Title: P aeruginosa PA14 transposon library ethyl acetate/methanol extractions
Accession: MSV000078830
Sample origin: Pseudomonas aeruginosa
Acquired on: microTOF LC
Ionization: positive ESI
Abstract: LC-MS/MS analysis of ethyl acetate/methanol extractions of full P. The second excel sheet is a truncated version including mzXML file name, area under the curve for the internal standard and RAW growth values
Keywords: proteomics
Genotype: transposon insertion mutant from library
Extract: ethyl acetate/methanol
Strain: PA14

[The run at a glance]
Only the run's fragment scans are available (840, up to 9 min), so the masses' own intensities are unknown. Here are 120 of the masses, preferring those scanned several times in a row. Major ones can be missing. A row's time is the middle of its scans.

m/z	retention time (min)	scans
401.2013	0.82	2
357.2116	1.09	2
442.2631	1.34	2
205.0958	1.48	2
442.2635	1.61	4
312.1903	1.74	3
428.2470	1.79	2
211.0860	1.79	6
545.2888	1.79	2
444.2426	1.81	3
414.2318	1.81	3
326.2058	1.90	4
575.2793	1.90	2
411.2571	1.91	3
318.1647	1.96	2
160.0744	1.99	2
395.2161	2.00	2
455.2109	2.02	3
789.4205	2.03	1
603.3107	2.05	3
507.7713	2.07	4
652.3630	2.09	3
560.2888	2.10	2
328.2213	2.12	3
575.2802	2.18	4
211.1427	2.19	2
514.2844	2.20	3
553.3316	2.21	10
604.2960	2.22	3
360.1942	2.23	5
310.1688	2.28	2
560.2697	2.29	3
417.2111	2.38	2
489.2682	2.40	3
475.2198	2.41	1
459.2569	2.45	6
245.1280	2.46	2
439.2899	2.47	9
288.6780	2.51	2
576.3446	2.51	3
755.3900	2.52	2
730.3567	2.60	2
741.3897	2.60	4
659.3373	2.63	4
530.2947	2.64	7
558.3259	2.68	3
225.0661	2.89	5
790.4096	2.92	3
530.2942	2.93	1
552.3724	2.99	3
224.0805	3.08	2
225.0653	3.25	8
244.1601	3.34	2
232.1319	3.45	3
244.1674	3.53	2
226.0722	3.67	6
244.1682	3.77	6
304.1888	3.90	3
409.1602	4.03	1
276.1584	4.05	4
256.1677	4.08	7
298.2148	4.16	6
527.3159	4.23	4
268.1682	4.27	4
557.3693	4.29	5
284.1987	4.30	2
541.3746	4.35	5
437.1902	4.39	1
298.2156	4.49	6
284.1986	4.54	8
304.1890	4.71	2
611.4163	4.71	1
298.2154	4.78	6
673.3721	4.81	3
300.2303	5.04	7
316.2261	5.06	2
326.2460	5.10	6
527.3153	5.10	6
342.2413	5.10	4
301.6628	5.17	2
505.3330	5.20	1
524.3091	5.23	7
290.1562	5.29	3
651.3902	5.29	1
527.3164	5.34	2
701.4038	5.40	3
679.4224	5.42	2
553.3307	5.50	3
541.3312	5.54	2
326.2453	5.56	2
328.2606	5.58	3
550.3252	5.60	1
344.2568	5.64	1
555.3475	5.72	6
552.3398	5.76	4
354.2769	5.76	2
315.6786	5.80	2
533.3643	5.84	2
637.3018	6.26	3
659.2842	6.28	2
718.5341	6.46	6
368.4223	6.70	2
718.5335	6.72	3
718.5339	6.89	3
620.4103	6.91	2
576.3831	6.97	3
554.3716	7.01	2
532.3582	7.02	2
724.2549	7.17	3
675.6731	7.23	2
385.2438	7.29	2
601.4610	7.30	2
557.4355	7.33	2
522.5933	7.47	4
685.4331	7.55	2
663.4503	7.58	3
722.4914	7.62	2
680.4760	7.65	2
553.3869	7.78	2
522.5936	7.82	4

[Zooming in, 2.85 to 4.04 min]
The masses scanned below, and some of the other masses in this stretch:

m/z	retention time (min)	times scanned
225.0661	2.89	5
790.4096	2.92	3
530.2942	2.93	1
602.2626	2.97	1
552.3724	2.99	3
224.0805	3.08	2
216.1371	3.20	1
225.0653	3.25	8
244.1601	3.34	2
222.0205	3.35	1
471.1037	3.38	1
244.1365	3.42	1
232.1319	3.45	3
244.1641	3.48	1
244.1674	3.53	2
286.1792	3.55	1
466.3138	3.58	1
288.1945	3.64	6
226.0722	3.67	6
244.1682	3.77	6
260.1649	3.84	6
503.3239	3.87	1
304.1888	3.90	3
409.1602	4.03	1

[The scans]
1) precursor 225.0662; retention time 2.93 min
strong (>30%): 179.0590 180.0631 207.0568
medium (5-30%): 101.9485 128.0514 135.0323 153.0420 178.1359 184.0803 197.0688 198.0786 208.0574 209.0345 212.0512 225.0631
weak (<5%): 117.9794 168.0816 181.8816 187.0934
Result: [M+H]+ of C13H8N2O2: phenazine-1-carboxylic acid, O=C(O)c1cccc2nc3ccccc3nc12. Class: Diazanaphthalenes. This scan alone may not settle the call.
Annotated peaks:
- 225.0631 C13H9N2O2+ (precursor)
- 207.0568 C13H7N2O+ loss of H2O
- 197.0688 C12H9N2O+ loss of CO
- 179.0590 C12H7N2+ loss of CH2O2
Ranked candidates for C13H8N2O2 [M+H]+:
- phenazine-1-carboxylic acid, O=C(O)c1cccc2nc3ccccc3nc12 (0.93)
- not listed (0.07)

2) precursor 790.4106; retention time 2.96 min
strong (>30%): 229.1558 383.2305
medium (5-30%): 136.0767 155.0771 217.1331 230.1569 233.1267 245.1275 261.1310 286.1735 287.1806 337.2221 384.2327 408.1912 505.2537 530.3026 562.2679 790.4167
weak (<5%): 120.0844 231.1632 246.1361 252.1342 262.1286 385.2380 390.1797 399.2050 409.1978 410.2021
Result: Ion formula probably C41H56N7O9+. This scan alone may not settle the call.
Annotated peaks:
- 790.4167 C41H56N7O9+ (precursor)
- 252.1342 C12H18N3O3+
- 245.1275 C14H17N2O2+
- 229.1558 C11H21N2O3+
- 217.1331 C13H17N2O+
- 136.0767 C8H10NO+
Ranked candidates for C41H55N7O9 [M+H]+:
- CCC(C)C(NC(=O)C1CCCN1C(=O)CNC(=O)C1CCCN1C(=O)C(Cc1ccccc1)NC(=O)C1CCCN1C(=O)C(N)Cc1ccc(O)cc1)C(=O)O (0.38)
- not listed (0.62)

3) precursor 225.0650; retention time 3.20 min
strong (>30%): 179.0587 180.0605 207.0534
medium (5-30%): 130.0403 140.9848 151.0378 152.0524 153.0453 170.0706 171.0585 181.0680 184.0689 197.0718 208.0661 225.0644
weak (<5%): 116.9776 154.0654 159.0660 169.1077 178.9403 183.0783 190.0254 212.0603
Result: Tentatively phenazine-1-carboxylic acid, O=C(O)c1cccc2nc3ccccc3nc12 (C13H8N2O2, [M+H]+). This scan alone may not settle the call.
Annotated peaks:
- 225.0644 C13H9N2O2+ (precursor)
- 207.0534 C13H7N2O+ loss of H2O
- 197.0718 C12H9N2O+ loss of CO
- 179.0587 C12H7N2+ loss of CH2O2
Ranked candidates for C13H8N2O2 [M+H]+:
- phenazine-1-carboxylic acid, O=C(O)c1cccc2nc3ccccc3nc12 (0.51)
- not listed (0.49)

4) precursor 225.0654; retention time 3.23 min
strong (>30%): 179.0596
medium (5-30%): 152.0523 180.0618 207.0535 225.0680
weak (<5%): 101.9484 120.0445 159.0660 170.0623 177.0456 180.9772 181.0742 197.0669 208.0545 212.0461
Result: [M+H]+ of C13H8N2O2: phenazine-1-carboxylic acid, O=C(O)c1cccc2nc3ccccc3nc12. Class: Diazanaphthalenes. This scan alone may not settle the call.
Annotated peaks:
- 225.0680 C13H9N2O2+ (precursor)
- 207.0535 C13H7N2O+ loss of H2O
- 181.0742 C12H9N2+ loss of CO2
- 179.0596 C12H7N2+ loss of CH2O2
Ranked candidates for C13H8N2O2 [M+H]+:
- phenazine-1-carboxylic acid, O=C(O)c1cccc2nc3ccccc3nc12 (0.90)
- not listed (0.10)

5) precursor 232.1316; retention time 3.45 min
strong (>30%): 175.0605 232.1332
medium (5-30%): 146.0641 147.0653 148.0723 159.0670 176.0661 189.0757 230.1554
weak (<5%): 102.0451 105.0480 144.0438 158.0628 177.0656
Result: Ion formula probably C14H18NO2+. This scan alone may not settle the call. Much of the strong signal is not assigned to this ion.

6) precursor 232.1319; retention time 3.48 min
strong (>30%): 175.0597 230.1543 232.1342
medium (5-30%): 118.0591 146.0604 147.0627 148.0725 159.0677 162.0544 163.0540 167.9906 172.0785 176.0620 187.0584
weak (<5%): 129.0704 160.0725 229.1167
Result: Ion formula probably C14H18NO2+. This scan alone may not settle the call. Much of the strong signal is not assigned to this ion.

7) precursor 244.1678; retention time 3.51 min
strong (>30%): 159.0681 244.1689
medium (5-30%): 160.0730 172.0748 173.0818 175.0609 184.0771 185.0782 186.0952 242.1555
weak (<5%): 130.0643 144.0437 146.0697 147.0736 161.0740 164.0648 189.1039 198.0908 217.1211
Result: Ion C16H22NO+, likely [M+H]+ of C16H21NO; structure open. Class: Quinolines and derivatives.
Annotated peaks:
- 244.1689 C16H22NO+ (precursor)
- 172.0748 C11H10NO+ loss of C5H12
- 144.0437 C9H6NO+
- 130.0643 C9H8N+

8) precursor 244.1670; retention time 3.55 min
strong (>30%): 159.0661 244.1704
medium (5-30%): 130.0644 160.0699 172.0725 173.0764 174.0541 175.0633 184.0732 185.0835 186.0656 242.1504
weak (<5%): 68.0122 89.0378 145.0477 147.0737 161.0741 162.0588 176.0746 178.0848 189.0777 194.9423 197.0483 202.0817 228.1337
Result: Ion C16H22NO+, likely [M+H]+ of C16H21NO; structure open.

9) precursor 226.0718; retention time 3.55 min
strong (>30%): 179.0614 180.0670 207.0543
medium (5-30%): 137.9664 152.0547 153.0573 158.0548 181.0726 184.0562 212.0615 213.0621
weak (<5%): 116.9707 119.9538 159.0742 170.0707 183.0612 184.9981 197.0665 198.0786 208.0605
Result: Likely phenazine-1-carboxylic acid, O=C(O)c1cccc2nc3ccccc3nc12 (C13H8N2O2, [M+H]+). What was isolated is the M+1 isotope of that ion.

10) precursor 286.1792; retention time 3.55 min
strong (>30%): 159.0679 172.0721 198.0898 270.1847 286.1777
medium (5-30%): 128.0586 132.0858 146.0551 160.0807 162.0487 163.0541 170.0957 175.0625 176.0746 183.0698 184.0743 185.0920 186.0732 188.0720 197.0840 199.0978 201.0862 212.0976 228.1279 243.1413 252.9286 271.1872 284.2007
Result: Ion C18H24NO2+, likely [M+H]+ of C18H23NO2; structure open.

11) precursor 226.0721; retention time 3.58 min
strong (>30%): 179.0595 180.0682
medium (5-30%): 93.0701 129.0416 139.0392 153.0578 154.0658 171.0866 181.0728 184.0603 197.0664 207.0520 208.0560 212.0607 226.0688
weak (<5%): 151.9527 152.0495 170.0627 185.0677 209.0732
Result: Likely phenazine-1-carboxylic acid, O=C(O)c1cccc2nc3ccccc3nc12 (C13H8N2O2, [M+H]+). What was isolated is the M+1 isotope of that ion.

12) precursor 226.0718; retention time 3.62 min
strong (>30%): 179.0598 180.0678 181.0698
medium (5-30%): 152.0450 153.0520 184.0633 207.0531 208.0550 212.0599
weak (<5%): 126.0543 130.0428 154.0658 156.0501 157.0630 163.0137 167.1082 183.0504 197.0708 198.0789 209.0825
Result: Likely phenazine-1-carboxylic acid, O=C(O)c1cccc2nc3ccccc3nc12 (C13H8N2O2, [M+H]+). What was isolated is the M+1 isotope of that ion.

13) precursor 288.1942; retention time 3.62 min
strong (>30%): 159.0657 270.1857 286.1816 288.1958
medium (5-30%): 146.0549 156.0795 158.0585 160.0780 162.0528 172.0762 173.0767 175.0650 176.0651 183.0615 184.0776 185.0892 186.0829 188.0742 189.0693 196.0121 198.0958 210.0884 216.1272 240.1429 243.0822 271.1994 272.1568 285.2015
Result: Composition C18H26NO2+; not identified further.

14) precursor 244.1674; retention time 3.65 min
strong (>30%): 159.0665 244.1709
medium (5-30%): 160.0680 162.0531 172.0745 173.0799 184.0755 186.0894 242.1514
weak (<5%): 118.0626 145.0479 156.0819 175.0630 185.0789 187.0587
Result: Likely HHQ, CCCCCCCc1cc(=O)c2ccccc2[nH]1 (C16H21NO, [M+H]+). Class: Quinolines and derivatives.
Annotated peaks:
- 244.1709 C16H22NO+ (precursor)
- 186.0894 C12H12NO+ (piece *CCCc1cc(=O)c2ccccc2[nH]1)
- 172.0745 C11H10NO+ (piece *CCc1cc(=O)c2ccccc2[nH]1)
Ranked candidates for C16H21NO [M+H]+:
- HHQ, CCCCCCCc1cc(=O)c2ccccc2[nH]1 (0.84)
- not listed (0.16)

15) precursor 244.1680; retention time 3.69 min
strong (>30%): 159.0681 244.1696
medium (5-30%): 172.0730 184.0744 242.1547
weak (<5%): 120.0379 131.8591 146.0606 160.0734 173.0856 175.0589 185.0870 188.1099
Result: Ion formula probably C16H22NO+. This scan alone may not settle the call.
Annotated peaks:
- 244.1696 C16H22NO+ (precursor)
- 146.0606 C9H8NO+ loss of C7H14

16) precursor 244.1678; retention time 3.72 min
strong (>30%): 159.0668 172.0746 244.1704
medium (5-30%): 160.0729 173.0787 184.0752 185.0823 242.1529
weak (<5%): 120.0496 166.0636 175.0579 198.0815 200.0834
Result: Ion C16H22NO+, likely [M+H]+ of C16H21NO; structure open. Class: Quinolines and derivatives.
Annotated peaks:
- 244.1704 C16H22NO+ (precursor)
- 172.0746 C11H10NO+ loss of C5H12
Ranked candidates for C16H21NO [M+H]+:
- HHQ, CCCCCCCc1cc(=O)c2ccccc2[nH]1 (0.13)
- not listed (0.87)

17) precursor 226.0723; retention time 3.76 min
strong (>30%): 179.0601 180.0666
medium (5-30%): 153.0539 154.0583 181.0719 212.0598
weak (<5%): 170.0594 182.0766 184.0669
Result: Tentatively phenazine-1-carboxylic acid, O=C(O)c1cccc2nc3ccccc3nc12 (C13H8N2O2, [M+H]+). What was isolated is the M+1 isotope of that ion.

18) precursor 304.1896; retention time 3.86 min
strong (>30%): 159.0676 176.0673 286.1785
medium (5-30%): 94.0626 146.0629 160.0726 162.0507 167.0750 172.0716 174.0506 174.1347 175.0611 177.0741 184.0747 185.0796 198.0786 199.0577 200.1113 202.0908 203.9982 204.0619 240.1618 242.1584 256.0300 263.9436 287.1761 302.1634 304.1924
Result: Composition C18H26NO3+; not identified further. This scan alone may not settle the call.
Annotated peaks:
- 304.1924 C18H26NO3+ (precursor)
- 286.1785 C18H24NO2+ loss of H2O
- 240.1618 C13H22NO3+ loss of C5H4

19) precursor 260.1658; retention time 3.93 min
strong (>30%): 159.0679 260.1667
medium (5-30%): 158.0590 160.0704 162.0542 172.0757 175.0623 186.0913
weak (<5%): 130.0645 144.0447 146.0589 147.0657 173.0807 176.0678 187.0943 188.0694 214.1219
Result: Probably not a sample metabolite as such: calcium adduct ion, CaC15H26N+.

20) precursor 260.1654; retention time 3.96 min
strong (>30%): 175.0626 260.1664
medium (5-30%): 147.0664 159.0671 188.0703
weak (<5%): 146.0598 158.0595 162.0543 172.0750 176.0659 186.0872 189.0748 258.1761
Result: Probably not a sample metabolite as such: calcium adduct ion, CaC15H26N+.

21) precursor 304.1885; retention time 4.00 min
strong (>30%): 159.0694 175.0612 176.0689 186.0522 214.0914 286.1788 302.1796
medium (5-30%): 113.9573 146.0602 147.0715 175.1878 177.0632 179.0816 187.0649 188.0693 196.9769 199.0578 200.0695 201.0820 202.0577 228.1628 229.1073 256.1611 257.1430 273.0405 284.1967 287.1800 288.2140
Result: Ion formula probably C18H26NO3+. This scan alone may not settle the call.
Annotated peaks:
- 286.1788 C18H24NO2+ loss of H2O
- 188.0693 C11H10NO2+
- 176.0689 C10H10NO2+
- 146.0602 C9H8NO+

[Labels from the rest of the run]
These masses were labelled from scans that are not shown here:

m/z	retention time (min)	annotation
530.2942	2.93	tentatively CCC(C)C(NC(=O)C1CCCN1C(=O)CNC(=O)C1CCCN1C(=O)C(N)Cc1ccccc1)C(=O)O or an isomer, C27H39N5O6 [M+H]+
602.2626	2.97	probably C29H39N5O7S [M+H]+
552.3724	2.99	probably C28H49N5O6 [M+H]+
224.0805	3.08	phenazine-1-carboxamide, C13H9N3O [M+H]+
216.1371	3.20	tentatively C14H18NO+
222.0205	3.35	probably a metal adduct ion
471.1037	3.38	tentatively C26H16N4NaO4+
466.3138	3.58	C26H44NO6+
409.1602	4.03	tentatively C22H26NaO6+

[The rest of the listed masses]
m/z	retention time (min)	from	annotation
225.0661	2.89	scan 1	likely phenazine-1-carboxylic acid, C13H8N2O2 [M+H]+
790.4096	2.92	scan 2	tentatively C41H56N7O9+
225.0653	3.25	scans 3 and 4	likely phenazine-1-carboxylic acid, C13H8N2O2 [M+H]+
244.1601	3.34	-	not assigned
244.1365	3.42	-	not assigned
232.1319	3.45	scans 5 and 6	tentatively C14H18NO2+ (the spectrum may be mixed)
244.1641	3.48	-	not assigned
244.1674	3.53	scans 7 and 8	probably C16H21NO [M+H]+
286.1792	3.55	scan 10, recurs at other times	probably C18H23NO2 [M+H]+ (perhaps background, or a peak's tail)
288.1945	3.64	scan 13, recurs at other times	probably C18H26NO2+ (perhaps background, or a peak's tail)
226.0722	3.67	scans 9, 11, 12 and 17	perhaps an isotope peak of C13H9N2O2+
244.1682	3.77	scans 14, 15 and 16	likely HHQ, C16H21NO [M+H]+
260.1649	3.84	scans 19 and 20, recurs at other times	probably a calcium adduct ion (perhaps background, or a peak's tail)
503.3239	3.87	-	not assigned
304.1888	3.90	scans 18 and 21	probably C18H26NO3+